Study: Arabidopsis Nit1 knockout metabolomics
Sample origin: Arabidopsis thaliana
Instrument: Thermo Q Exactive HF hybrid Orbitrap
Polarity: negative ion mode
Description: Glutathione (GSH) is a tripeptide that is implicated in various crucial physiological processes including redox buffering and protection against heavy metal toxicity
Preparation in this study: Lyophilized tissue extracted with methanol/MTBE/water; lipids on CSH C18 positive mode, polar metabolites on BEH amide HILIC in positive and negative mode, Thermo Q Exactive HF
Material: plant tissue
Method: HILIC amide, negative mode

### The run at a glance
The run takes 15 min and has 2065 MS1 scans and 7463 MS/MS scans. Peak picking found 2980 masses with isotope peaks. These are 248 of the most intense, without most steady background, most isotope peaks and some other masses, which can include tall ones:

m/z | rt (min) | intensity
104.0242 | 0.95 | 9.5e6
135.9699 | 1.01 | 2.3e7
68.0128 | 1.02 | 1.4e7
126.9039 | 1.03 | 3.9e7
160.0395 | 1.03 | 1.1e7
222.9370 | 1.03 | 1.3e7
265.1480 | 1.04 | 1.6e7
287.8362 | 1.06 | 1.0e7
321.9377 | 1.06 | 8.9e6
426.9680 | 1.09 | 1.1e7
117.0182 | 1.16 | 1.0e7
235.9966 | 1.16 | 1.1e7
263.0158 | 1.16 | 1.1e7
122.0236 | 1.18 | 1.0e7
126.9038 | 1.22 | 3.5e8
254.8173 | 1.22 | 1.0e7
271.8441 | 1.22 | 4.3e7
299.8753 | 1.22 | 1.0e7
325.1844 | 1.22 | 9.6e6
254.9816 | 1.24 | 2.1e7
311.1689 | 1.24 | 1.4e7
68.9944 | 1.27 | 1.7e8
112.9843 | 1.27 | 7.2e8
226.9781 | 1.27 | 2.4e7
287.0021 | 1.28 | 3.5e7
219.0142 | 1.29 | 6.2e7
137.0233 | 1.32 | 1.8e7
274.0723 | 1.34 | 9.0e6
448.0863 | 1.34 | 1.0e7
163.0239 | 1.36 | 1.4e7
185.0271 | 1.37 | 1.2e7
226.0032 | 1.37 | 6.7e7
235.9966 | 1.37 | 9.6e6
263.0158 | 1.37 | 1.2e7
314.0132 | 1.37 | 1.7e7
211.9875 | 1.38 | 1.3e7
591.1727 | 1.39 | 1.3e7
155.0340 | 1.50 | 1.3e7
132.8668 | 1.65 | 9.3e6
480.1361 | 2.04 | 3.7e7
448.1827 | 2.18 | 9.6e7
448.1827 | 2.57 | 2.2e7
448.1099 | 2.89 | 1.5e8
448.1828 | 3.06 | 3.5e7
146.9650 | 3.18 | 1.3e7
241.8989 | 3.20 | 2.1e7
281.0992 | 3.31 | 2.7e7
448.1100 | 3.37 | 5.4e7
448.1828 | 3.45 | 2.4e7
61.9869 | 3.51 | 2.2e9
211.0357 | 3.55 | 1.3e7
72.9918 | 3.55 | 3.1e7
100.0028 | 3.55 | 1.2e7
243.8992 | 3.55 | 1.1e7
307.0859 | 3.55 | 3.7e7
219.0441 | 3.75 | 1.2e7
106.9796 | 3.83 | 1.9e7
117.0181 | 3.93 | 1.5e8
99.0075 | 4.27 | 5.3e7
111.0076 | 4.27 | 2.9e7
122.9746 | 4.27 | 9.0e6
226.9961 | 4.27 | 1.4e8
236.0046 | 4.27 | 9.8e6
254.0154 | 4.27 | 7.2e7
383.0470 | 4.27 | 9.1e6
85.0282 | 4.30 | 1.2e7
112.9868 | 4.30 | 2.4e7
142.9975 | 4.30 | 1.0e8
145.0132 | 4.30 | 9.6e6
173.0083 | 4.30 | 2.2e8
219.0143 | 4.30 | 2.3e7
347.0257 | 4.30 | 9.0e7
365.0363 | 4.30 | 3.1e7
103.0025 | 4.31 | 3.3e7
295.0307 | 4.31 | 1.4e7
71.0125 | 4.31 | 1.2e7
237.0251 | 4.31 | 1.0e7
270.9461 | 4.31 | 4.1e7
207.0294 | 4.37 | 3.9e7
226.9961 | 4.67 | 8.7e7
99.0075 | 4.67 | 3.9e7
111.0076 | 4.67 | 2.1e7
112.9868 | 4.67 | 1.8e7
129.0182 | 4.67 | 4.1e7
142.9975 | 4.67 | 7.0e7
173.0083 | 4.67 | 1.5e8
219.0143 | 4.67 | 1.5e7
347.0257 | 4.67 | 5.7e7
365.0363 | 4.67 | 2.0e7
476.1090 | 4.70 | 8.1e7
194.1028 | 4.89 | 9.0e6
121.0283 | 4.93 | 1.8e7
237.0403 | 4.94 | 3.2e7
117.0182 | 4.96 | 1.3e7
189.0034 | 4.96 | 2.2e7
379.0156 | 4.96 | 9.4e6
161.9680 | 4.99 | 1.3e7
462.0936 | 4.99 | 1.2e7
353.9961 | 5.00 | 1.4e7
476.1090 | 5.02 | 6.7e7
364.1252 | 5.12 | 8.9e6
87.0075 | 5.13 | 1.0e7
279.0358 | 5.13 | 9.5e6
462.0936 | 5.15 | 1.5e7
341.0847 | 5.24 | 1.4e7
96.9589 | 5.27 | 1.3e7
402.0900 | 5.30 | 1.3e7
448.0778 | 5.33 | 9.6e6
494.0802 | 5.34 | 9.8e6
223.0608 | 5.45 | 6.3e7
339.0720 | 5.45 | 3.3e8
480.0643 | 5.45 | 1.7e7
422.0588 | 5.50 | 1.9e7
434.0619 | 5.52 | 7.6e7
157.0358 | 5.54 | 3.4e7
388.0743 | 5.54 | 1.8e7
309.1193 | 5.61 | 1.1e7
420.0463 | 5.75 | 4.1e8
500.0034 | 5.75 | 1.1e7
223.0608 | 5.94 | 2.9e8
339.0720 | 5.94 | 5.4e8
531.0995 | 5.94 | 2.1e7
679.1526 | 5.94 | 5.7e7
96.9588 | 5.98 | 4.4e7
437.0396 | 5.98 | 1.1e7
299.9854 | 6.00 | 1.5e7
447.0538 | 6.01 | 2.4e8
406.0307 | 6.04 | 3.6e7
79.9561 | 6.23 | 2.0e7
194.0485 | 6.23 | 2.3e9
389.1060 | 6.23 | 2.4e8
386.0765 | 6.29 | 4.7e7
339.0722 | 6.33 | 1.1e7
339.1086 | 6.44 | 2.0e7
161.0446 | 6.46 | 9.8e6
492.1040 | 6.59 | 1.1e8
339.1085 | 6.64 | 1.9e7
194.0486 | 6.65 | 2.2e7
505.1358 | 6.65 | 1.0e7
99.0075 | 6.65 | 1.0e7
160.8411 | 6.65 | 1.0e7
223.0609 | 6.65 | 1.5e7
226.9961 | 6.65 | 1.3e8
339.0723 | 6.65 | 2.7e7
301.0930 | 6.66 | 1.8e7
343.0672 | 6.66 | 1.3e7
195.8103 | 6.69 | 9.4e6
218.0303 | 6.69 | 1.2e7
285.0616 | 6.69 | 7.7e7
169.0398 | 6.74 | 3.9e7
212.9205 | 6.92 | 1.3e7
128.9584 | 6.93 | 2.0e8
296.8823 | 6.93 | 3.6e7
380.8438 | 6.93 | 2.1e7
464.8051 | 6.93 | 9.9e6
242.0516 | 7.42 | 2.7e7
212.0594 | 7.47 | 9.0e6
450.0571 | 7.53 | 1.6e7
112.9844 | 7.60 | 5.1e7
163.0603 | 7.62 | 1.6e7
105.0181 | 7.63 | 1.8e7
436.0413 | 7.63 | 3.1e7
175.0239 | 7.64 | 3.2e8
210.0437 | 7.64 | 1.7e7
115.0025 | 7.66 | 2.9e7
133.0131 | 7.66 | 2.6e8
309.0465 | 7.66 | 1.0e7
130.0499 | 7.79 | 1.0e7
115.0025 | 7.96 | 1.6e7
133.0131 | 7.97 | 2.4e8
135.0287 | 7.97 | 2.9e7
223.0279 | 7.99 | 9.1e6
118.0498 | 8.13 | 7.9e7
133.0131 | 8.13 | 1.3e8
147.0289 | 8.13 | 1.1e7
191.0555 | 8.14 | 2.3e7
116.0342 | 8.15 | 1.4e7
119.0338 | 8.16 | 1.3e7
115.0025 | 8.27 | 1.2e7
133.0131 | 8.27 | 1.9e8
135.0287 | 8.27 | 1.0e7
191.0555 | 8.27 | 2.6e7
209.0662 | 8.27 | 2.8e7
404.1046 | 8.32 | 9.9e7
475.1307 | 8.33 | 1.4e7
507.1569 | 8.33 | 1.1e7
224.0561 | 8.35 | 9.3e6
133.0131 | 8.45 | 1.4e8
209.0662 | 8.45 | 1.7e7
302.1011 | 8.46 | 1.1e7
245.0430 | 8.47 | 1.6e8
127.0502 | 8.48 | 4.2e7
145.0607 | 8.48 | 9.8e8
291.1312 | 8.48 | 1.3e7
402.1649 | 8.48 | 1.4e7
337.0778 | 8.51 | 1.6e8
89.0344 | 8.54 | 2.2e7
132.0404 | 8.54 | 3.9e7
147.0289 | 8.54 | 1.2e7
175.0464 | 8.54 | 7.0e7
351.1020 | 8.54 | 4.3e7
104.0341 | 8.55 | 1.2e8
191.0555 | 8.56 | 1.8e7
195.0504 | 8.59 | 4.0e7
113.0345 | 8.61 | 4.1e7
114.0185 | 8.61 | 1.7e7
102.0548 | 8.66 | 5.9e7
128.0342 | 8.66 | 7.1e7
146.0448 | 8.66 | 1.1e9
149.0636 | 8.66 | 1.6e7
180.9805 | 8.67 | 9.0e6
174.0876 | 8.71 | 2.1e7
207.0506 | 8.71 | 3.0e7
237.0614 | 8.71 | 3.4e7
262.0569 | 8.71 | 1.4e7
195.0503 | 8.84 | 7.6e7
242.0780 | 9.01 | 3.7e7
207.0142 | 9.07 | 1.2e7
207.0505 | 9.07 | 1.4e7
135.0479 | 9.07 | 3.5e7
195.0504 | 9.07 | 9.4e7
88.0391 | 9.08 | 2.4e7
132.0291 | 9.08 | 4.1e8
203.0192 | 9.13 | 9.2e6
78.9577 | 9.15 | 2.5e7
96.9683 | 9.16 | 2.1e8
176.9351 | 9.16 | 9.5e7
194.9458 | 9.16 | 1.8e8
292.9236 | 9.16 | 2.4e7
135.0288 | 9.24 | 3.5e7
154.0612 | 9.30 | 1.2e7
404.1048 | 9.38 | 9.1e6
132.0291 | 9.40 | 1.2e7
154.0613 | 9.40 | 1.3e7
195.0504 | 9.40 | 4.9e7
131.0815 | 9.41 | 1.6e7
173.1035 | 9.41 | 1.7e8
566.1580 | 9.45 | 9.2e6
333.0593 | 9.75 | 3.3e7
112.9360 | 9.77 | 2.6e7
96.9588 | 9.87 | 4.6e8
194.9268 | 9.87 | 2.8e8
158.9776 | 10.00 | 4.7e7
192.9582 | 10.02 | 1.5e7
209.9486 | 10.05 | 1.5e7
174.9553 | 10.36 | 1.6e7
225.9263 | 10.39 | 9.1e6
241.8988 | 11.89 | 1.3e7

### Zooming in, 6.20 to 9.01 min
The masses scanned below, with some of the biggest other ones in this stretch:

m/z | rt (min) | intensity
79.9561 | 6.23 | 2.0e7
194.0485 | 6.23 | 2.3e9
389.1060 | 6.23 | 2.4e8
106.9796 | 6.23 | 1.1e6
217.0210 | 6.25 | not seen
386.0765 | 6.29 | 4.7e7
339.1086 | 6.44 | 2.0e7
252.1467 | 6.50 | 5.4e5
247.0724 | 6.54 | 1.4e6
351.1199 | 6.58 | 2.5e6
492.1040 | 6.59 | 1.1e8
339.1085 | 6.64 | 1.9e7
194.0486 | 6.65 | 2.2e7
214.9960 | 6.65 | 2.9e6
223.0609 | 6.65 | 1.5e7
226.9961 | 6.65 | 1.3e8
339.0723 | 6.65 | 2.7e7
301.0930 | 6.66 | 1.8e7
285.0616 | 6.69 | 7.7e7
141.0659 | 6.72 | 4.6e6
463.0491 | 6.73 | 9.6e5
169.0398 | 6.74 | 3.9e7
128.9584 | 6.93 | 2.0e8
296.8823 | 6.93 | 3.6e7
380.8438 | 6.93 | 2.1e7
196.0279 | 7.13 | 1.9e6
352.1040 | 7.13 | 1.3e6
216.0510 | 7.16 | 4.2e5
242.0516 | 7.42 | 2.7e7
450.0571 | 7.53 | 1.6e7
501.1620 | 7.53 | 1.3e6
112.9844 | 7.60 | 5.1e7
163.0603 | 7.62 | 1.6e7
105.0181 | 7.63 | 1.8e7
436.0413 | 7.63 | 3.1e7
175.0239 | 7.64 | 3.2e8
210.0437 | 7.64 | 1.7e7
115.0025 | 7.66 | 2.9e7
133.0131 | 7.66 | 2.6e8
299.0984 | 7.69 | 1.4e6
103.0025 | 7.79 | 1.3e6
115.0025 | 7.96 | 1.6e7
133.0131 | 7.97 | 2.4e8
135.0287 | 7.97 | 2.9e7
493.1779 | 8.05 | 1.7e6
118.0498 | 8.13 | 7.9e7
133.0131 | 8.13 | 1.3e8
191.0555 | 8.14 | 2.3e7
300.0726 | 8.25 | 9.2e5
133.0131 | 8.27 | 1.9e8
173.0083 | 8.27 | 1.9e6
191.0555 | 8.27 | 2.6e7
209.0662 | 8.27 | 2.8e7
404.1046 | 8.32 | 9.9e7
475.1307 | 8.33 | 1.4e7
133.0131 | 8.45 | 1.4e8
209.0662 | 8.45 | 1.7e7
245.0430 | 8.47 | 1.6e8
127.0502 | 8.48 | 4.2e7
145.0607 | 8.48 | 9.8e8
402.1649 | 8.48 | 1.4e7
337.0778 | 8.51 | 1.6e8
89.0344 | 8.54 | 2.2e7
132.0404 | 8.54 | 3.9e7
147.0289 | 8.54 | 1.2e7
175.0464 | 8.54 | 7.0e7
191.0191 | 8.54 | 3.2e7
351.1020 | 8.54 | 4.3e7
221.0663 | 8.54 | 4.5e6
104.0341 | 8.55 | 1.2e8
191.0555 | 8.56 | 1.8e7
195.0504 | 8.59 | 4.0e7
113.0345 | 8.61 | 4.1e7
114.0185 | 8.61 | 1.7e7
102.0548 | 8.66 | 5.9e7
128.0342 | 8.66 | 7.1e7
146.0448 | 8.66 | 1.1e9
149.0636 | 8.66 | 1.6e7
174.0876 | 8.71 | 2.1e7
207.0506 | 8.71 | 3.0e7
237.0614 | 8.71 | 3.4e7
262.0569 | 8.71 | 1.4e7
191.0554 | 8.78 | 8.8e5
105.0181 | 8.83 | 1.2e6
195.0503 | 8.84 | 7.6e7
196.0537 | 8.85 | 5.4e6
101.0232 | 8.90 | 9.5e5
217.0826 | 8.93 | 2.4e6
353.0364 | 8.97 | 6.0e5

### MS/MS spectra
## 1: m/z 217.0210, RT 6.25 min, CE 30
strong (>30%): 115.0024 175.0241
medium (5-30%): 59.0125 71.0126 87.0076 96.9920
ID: Fragments with one fitting formula: 115.0024 C4H3O4-, 87.0076 C3H3O3-, 71.0126 C3H3O2-, 59.0125 C2H3O2-.

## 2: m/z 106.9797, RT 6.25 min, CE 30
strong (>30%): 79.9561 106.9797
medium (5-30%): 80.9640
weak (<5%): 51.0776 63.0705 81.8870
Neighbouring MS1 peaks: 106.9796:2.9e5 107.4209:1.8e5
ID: Reads as inorganic or metal-containing ion.

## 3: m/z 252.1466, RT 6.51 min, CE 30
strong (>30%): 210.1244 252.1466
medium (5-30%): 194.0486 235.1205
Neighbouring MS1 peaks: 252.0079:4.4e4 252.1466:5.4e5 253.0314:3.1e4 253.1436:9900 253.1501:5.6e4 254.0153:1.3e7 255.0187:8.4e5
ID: [M-H]- of C11H19N5O2; a weak lead is Verpacamide A, NC(N)=NCCCC1NC(=O)C2CCCN2C1=O or something close to it. Likely class: Carboxylic acids and derivatives. This scan alone may not settle the call.
Assigned peaks:
- 210.1244 C10H16N3O2-
- 252.1466 C11H18N5O2- precursor

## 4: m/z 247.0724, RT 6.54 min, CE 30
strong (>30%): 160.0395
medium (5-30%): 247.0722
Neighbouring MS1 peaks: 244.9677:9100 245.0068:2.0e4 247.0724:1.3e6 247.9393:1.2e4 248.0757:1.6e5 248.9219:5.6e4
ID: Ion C12H11N2O4-, likely [M-H]- of C12H12N2O4; structure open.
Assigned peaks:
- 160.0395 C9H6NO2-
- 247.0722 C12H11N2O4- precursor

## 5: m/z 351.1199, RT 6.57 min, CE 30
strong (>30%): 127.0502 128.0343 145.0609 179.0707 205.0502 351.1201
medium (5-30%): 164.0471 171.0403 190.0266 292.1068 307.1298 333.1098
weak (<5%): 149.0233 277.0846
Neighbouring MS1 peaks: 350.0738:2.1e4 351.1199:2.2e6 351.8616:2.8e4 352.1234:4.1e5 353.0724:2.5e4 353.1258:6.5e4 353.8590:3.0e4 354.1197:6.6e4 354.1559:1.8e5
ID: Ion formula C16H19N2O7-; adduct and structure open. Likely class: Carboxylic acids and derivatives.
Assigned peaks:
- 127.0502 C5H7N2O2-
- 128.0343 C5H6NO3-
- 145.0609 C5H9N2O3-
- 149.0233 C8H5O3-
- 164.0471 C9H8O3-•
- 171.0403 C6H7N2O4-
- 179.0707 C10H11O3-
- 205.0502 C11H9O4-
- 351.1201 C16H19N2O7- precursor

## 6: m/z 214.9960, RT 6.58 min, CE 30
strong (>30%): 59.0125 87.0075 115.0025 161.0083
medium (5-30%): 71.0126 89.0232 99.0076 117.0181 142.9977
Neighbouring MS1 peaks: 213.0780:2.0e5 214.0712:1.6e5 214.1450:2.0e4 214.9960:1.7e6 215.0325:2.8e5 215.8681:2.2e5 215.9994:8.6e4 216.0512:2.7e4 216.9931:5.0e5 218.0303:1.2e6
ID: Fragments with one fitting formula: 89.0232 C3H5O3-, 87.0075 C3H3O3-, 71.0126 C3H3O2-, 59.0125 C2H3O2-. Commonly read as 89.0232 (lactate), though other structures fit. Ranked ion formulas (unconfirmed): C5H8ClO7- 0.26.

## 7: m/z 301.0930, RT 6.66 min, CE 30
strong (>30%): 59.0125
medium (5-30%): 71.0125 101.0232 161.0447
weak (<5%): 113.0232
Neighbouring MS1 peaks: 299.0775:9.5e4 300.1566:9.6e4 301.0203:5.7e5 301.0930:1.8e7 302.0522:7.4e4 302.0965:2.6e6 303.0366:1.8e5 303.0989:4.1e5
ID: Ion formula C13H17O8-; adduct and structure open.
Assigned peaks:
- 59.0125 C2H3O2-
- 71.0125 C3H3O2-
- 101.0232 C4H5O3-
- 113.0232 C5H5O3-
- 161.0447 C6H9O5-

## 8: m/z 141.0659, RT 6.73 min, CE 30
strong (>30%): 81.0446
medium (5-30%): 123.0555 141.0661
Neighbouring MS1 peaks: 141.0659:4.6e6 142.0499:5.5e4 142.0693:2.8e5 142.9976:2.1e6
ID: Ion formula C6H9N2O2-; adduct and structure open.
Assigned peaks:
- 81.0446 C4H5N2-
- 123.0555 C6H7N2O-
- 141.0661 C6H9N2O2- precursor

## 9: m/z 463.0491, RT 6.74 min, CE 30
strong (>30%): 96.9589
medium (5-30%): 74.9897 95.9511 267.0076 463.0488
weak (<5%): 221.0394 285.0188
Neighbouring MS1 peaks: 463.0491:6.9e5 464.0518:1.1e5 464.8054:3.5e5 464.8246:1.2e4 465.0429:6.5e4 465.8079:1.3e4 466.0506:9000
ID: Ion C16H19N2O10S2-, likely [M-H]- of C16H20N2O10S2; structure open. Likely class: Organooxygen compounds.
Candidates for C16H20N2O10S2 [M-H]-, with the chance of each:
- 13% 4-Hydroxy-3-indolylmethylglucosinolate, O=S(=O)(O)ON=C(Cc1c[nH]c2cccc(O)c12)SC1OC(CO)C(O)C(O)C1O
- 5% O=S(=O)(O)ON=C(Cc1cc2c(O)cccc2[nH]1)SC1OC(CO)C(O)C(O)C1O
- 3% O=S(=O)(O)ON=C(Cc1cn(O)c2ccccc12)SC1OC(CO)C(O)C(O)C1O
- 79% not listed
Assigned peaks:
- 74.9897 C2H3OS-
- 96.9589 HO4S-
- 463.0488 C16H19N2O10S2- precursor

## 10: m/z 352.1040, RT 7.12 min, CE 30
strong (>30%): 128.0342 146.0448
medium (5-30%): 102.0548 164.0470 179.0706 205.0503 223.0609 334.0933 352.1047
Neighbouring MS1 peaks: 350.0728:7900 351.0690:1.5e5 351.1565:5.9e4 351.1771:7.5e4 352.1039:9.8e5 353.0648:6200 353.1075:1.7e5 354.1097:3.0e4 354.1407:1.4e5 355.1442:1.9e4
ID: Ion C16H18NO8-, likely [M-H]- of C16H19NO8; structure open. Likely class: Carboxylic acids and derivatives.
Candidates for C16H19NO8 [M-H]-, with the chance of each:
- 19% COc1cc(C=CC(=O)NC(CCC(=O)O)C(=O)O)cc(OC)c1O (in silico)
- 81% not listed
Assigned peaks:
- 102.0548 C4H8NO2-
- 128.0342 C5H6NO3-
- 146.0448 C5H8NO4-
- 164.0470 C9H8O3-•
- 179.0706 C10H11O3-
- 205.0503 C11H9O4-
- 223.0609 C14H9NO2-•

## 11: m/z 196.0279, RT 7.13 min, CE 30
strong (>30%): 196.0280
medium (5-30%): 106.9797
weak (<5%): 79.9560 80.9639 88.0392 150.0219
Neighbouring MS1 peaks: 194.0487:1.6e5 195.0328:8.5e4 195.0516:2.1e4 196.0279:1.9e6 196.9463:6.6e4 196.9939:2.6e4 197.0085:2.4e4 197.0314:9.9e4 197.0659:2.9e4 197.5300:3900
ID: Ion formula probably C5H10NO5S-.
Assigned peaks:
- 80.9639 HO3S-
- 88.0392 C3H6NO2-
- 106.9797 C2H3O3S-
- 150.0219 C4H8NO3S-
- 196.0280 C5H10NO5S- precursor

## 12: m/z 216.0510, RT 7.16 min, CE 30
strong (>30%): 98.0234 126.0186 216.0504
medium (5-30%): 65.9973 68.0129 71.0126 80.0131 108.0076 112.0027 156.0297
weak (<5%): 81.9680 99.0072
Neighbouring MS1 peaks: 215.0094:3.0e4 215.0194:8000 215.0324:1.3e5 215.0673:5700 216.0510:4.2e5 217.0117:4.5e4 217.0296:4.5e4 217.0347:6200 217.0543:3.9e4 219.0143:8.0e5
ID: Ion formula C8H10NO6-; adduct and structure open.
Assigned peaks:
- 65.9973 C3NO-
- 68.0129 C3H2NO-
- 71.0126 C3H3O2-
- 80.0131 C4H2NO-
- 98.0234 C4H4NO2-
- 99.0072 C4H3O3-
- 112.0027 C4H2NO3-
- 126.0186 C5H4NO3-
- 156.0297 C6H6NO4-
- 216.0504 C8H10NO6- precursor

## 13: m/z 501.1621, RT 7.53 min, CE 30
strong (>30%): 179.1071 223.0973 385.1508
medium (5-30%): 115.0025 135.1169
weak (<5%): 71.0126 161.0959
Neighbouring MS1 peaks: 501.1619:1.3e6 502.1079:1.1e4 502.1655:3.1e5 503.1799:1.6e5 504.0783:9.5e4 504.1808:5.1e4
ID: Ion C22H29O13-, likely [M-H]- of C22H30O13; structure open.

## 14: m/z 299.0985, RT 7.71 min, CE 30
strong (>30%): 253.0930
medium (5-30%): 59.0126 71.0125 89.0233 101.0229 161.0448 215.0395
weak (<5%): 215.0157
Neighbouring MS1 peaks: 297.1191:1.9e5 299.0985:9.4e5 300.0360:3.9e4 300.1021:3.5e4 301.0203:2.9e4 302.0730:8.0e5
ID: Ion formula C10H19O10-; adduct and structure open.

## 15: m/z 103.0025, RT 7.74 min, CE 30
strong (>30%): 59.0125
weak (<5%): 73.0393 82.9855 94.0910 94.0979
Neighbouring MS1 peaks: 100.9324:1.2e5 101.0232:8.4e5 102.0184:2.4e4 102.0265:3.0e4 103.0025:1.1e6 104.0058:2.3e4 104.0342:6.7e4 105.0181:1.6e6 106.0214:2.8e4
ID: Precursor loses CO2 to 59.0125. Fragments with one fitting formula: 59.0125 C2H3O2-.

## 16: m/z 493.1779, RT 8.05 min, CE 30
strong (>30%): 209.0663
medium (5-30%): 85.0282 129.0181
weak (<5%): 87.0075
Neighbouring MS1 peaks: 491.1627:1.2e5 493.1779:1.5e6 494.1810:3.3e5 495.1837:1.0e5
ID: Fragments with one fitting formula: 85.0282 C4H5O2-. Ranked ion formulas (unconfirmed): C30H25N2O5- 0.08.

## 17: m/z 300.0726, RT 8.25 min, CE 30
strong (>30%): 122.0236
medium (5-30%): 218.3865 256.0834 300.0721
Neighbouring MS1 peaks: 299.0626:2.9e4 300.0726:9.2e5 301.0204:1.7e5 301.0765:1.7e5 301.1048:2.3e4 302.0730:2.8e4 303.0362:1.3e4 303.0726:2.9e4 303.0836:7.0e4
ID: Ion formula C12H14NO8-; adduct and structure open.
Assigned peaks:
- 122.0236 C6H4NO2-
- 300.0721 C12H14NO8- precursor

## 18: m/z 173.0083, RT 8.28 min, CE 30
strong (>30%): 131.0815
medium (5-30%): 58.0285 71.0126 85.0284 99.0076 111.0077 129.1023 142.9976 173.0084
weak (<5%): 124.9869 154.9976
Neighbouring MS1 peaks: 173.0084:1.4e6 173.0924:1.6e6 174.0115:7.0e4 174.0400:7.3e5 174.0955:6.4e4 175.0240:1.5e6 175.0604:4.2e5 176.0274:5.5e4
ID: Ion formula C6H5O6-; adduct and structure open. May be an in-source fragment. Much of the strong signal is not assigned to this ion. The spectrum may be mixed.

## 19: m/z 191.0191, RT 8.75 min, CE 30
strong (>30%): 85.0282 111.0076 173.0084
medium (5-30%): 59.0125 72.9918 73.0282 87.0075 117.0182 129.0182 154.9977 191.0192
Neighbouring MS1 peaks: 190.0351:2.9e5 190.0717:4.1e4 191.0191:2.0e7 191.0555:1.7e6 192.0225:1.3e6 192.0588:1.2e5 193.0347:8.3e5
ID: [M-H]- of C6H8O7; probably Citric acid, O=C(O)CC(O)(CC(=O)O)C(=O)O or a near isomer. Likely class: Carboxylic acids and derivatives.
Candidates for C6H8O7 [M-H]-, with the chance of each:
- 44% Citric acid, O=C(O)CC(O)(CC(=O)O)C(=O)O
- 56% not listed
Assigned peaks:
- 59.0125 C2H3O2-
- 72.9918 C2HO3-
- 73.0282 C3H5O2-
- 85.0282 C4H5O2-
- 87.0075 C3H3O3-
- 111.0076 C5H3O3-
- 117.0182 C4H5O4-
- 129.0182 C5H5O4-
- 173.0084 C6H5O6-
- 191.0192 C6H7O7- precursor

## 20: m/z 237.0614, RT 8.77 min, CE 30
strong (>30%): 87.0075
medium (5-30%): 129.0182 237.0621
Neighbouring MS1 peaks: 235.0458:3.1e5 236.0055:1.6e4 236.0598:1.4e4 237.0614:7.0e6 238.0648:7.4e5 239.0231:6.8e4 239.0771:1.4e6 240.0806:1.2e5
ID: Ion formula C8H13O8-; adduct and structure open.
Assigned peaks:
- 87.0075 C3H3O3-
- 129.0182 C5H5O4-
- 237.0621 C8H13O8- precursor

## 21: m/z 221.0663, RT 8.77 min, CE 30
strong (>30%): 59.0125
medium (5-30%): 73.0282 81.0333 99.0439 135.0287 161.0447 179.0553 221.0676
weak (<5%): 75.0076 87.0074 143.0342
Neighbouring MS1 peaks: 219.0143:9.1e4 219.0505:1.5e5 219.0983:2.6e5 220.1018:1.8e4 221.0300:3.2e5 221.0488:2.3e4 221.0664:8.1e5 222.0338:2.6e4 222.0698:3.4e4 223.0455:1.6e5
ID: Ion formula C8H13O7-; adduct and structure open.
Assigned peaks:
- 59.0125 C2H3O2-
- 73.0282 C3H5O2-
- 75.0076 C2H3O3-
- 81.0333 C5H5O-
- 87.0074 C3H3O3-
- 99.0439 C5H7O2-
- 135.0287 C4H7O5-
- 143.0342 C6H7O4-
- 161.0447 C6H9O5-
- 179.0553 C6H11O6-

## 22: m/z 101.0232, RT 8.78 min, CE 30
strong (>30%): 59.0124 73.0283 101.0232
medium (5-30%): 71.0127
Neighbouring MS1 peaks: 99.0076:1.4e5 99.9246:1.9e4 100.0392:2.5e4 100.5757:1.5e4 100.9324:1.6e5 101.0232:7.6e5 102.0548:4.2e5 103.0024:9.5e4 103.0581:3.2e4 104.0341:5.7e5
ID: Ion formula C4H5O3-; adduct and structure open.
Assigned peaks:
- 59.0124 C2H3O2-
- 71.0127 C3H3O2-
- 73.0283 C3H5O2-
- 101.0232 C4H5O3- precursor

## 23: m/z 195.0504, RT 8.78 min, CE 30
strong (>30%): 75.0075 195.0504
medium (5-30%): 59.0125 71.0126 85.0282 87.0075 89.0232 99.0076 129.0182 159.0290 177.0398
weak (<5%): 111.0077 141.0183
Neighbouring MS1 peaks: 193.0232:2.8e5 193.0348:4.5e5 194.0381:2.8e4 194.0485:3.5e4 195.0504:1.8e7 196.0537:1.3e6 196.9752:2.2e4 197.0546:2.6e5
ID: Formula C6H12O7, ion [M-H]-. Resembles Gluconic acid (O=C(O)C(O)C(O)C(O)C(O)CO) but not peak for peak; possibly an isomer. Compound class: Organooxygen compounds.
Assigned peaks:
- 59.0125 C2H3O2-
- 71.0126 C3H3O2-
- 75.0075 C2H3O3-
- 85.0282 C4H5O2-
- 87.0075 C3H3O3-
- 89.0232 C3H5O3-
- 99.0076 C4H3O3-
- 111.0077 C5H3O3-
- 129.0182 C5H5O4-
- 141.0183 C6H5O4-
- 159.0290 C6H7O5-
- 177.0398 C6H9O6-
- 195.0504 C6H11O7- precursor

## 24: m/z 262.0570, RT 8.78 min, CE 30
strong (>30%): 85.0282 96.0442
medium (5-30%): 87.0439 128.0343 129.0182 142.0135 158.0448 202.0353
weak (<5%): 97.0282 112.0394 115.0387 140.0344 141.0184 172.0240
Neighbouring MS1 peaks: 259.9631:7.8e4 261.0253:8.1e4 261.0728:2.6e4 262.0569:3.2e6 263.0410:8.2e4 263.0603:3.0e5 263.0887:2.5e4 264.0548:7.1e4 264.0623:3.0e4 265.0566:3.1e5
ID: Ion C9H12NO8-, likely [M-H]- of C9H13NO8; structure open.
Candidates for C9H13NO8 [M-H]-, with the chance of each:
- 27% Ascorbalamic acid, O=C(O)C1CC(O)(C2(O)OCC(O)C2O)C(=O)N1
- 5% O=C1NC(=O)C(C2OC(CO)C(O)C(O)C2O)O1
- 68% not listed
Assigned peaks:
- 85.0282 C4H5O2-
- 87.0439 C4H7O2-
- 96.0442 C5H6NO-
- 97.0282 C5H5O2-
- 112.0394 C5H6NO2-
- 115.0387 C5H7O3-
- 128.0343 C5H6NO3-
- 129.0182 C5H5O4-
- 140.0344 C6H6NO3-
- 141.0184 C6H5O4-
- 142.0135 C5H4NO4-
- 158.0448 C6H8NO4-
- 172.0240 C6H6NO5-
- 202.0353 C7H8NO6-

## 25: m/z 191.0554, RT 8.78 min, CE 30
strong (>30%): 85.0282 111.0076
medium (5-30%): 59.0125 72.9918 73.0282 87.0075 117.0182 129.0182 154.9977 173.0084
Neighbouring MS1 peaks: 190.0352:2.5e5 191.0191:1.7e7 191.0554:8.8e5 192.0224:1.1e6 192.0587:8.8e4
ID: Ion formula C7H11O6-; adduct and structure open.
Assigned peaks:
- 59.0125 C2H3O2-
- 72.9918 C2HO3-
- 73.0282 C3H5O2-
- 85.0282 C4H5O2-
- 87.0075 C3H3O3-
- 111.0076 C5H3O3-
- 117.0182 C4H5O4-
- 129.0182 C5H5O4-

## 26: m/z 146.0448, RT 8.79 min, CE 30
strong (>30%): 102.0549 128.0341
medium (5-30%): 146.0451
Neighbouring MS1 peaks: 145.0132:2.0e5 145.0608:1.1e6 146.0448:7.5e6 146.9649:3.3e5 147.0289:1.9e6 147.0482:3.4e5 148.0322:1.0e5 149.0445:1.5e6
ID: Ion C5H8NO4-, likely [M-H]- of C5H9NO4; structure open.
Candidates for C5H9NO4 [M-H]-, with the chance of each:
- 21% glutamic acid, NC(CCC(=O)O)C(=O)O
- 4% threo-beta-Methylaspartic acid, CC(C(=O)O)C(N)C(=O)O
- 75% not listed
Assigned peaks:
- 102.0549 C4H8NO2-
- 128.0341 C5H6NO3-
- 146.0451 C5H8NO4- precursor

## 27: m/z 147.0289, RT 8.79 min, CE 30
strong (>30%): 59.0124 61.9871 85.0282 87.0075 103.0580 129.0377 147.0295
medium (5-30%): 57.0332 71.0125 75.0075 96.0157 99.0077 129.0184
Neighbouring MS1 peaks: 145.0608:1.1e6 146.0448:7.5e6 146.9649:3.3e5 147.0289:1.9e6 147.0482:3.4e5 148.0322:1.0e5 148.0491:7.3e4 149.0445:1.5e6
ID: Ion formula C5H7O5-; adduct and structure open.
Assigned peaks:
- 57.0332 C3H5O-
- 59.0124 C2H3O2-
- 71.0125 C3H3O2-
- 75.0075 C2H3O3-
- 85.0282 C4H5O2-
- 87.0075 C3H3O3-
- 99.0077 C4H3O3-
- 129.0184 C5H5O4-
- 147.0295 C5H7O5- precursor

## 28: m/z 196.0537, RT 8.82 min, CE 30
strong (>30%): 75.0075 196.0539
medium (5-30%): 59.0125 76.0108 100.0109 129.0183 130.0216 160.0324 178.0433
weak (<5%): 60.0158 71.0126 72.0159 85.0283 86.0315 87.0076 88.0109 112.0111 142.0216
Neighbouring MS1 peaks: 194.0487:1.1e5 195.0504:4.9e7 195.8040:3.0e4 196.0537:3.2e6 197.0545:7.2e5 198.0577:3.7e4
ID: Ion formula probably C6H11O7-. The selected precursor is its M+1 isotope peak.

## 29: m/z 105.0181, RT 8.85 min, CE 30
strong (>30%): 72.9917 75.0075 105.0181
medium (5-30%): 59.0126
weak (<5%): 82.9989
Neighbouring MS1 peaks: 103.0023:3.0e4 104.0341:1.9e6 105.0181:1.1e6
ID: Ion formula probably C3H5O4-.
Assigned peaks:
- 59.0126 C2H3O2-
- 72.9917 C2HO3-
- 75.0075 C2H3O3-
- 105.0181 C3H5O4- precursor

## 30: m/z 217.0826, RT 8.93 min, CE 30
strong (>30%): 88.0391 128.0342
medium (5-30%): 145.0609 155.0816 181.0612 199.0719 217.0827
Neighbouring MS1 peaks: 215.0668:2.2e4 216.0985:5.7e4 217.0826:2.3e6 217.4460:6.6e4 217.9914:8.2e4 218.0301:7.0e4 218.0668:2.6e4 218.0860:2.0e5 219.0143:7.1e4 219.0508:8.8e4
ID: Ion formula C8H13N2O5-; adduct and structure open. Likely class: Carboxylic acids and derivatives.
Assigned peaks:
- 88.0391 C3H6NO2-
- 128.0342 C5H6NO3-
- 145.0609 C5H9N2O3-
- 155.0816 C7H11N2O2-
- 181.0612 C8H9N2O3-
- 199.0719 C8H11N2O4-
- 217.0827 C8H13N2O5- precursor

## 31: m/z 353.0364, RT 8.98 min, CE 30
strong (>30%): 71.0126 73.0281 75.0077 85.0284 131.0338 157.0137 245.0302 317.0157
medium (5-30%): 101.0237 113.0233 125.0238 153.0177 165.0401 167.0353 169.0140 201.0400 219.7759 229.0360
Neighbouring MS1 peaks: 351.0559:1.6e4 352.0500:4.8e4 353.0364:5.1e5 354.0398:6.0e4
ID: Ion formula C11H13O13-; adduct and structure open.
Assigned peaks:
- 71.0126 C3H3O2-
- 73.0281 C3H5O2-
- 75.0077 C2H3O3-
- 85.0284 C4H5O2-
- 101.0237 C4H5O3-
- 113.0233 C5H5O3-
- 125.0238 C6H5O3-
- 131.0338 C5H7O4-
- 153.0177 C7H5O4-
- 157.0137 C6H5O5-
- 165.0401 C5H9O6-
- 201.0400 C8H9O6-

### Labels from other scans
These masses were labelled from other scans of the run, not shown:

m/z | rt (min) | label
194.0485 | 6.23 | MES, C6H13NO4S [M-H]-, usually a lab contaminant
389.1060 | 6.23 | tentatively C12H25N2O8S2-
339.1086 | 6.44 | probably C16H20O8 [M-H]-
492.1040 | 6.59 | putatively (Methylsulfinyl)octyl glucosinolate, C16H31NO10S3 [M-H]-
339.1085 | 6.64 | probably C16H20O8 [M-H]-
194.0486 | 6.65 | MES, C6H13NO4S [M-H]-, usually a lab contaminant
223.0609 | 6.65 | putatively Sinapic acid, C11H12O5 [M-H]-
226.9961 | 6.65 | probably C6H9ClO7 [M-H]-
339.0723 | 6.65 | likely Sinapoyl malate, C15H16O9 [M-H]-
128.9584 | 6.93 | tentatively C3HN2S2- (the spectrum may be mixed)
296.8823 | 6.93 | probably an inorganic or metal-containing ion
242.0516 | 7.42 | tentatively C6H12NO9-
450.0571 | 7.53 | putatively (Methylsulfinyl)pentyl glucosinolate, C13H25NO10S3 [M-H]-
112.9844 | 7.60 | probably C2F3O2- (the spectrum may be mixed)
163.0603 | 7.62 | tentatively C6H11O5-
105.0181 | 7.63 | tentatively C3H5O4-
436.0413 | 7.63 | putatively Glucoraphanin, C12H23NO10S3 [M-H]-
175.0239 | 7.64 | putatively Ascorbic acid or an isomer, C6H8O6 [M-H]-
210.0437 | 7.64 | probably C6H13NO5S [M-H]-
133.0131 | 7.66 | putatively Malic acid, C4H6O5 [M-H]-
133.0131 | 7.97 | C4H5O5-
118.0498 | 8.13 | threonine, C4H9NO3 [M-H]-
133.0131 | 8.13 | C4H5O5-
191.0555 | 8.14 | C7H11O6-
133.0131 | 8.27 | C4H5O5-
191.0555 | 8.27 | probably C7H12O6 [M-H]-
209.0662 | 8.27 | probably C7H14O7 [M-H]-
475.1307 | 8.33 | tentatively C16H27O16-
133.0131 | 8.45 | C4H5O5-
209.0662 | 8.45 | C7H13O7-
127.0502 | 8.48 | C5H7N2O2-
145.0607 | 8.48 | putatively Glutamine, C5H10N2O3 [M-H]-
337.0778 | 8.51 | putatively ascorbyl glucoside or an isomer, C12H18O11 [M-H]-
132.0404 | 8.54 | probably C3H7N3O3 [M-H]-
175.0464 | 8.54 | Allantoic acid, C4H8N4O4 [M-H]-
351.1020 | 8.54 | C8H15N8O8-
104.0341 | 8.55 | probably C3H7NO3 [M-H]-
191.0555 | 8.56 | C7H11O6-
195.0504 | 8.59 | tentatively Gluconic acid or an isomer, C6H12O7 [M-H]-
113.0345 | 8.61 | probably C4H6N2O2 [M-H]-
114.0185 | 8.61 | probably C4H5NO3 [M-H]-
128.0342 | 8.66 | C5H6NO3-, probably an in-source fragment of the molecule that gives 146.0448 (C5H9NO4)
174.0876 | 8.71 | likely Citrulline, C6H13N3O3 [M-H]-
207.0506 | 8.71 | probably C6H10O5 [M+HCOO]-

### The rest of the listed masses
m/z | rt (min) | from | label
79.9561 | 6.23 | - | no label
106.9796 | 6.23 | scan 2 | probably an inorganic or metal-containing ion
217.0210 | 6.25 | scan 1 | no label
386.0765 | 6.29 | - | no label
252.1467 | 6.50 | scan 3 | tentatively Verpacamide A or an isomer, C11H19N5O2 [M-H]-
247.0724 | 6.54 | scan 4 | probably C12H12N2O4 [M-H]-
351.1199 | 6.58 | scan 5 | C16H19N2O7-
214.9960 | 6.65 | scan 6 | no label
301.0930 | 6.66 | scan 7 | C13H17O8-
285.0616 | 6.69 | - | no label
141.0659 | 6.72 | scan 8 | C6H9N2O2-
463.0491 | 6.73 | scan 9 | probably C16H20N2O10S2 [M-H]-
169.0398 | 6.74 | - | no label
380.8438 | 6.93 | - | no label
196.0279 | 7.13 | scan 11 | tentatively C5H10NO5S-
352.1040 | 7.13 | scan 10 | probably C16H19NO8 [M-H]-
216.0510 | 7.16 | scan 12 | C8H10NO6-
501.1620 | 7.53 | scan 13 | probably C22H30O13 [M-H]-
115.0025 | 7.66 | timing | probably [M-H-H2O]- of the molecule that gives 133.0131 (putatively Malic acid)
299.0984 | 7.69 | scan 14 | probably C10H19O10-
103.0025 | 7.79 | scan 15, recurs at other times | no label (perhaps background, or a peak's tail)
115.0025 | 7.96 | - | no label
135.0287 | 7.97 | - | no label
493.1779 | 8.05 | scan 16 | no label
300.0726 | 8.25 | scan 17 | C12H14NO8-
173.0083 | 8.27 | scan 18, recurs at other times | probably C6H5O6- (the spectrum may be mixed) (perhaps background, or a peak's tail)
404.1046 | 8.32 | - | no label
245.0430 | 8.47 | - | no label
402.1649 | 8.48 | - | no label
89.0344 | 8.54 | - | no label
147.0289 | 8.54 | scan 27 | C5H7O5-
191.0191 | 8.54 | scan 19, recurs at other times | likely Citric acid or an isomer, C6H8O7 [M-H]- (perhaps background, or a peak's tail)
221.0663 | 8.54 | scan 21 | C8H13O7-
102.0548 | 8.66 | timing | probably an in-source fragment of the molecule that gives 146.0448 (C5H9NO4)
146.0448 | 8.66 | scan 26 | probably C5H9NO4 [M-H]-
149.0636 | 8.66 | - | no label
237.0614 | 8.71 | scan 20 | C8H13O8-
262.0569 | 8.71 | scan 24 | probably C9H13NO8 [M-H]-
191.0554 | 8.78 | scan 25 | C7H11O6-
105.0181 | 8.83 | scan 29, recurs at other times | tentatively C3H5O4- (perhaps background, or a peak's tail)
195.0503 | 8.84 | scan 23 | tentatively Gluconic acid or an isomer, C6H12O7 [M-H]-
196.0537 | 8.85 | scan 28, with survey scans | probably an isotope peak of 195.0503
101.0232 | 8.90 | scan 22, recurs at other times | C4H5O3- (perhaps background, or a peak's tail)
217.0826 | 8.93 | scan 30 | C8H13N2O5-
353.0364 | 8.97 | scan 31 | C11H13O13-

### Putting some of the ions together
- At 7.66 min, 2 masses probably come from one molecule, putatively Malic acid (C4H6O5): 133.0131 [M-H]- and 115.0025 [M-H-H2O]-.
- At 8.66 min, 3 masses probably come from one molecule, C5H9NO4: 146.0448 [M-H]-, 102.0548 fragment and 128.0342 fragment.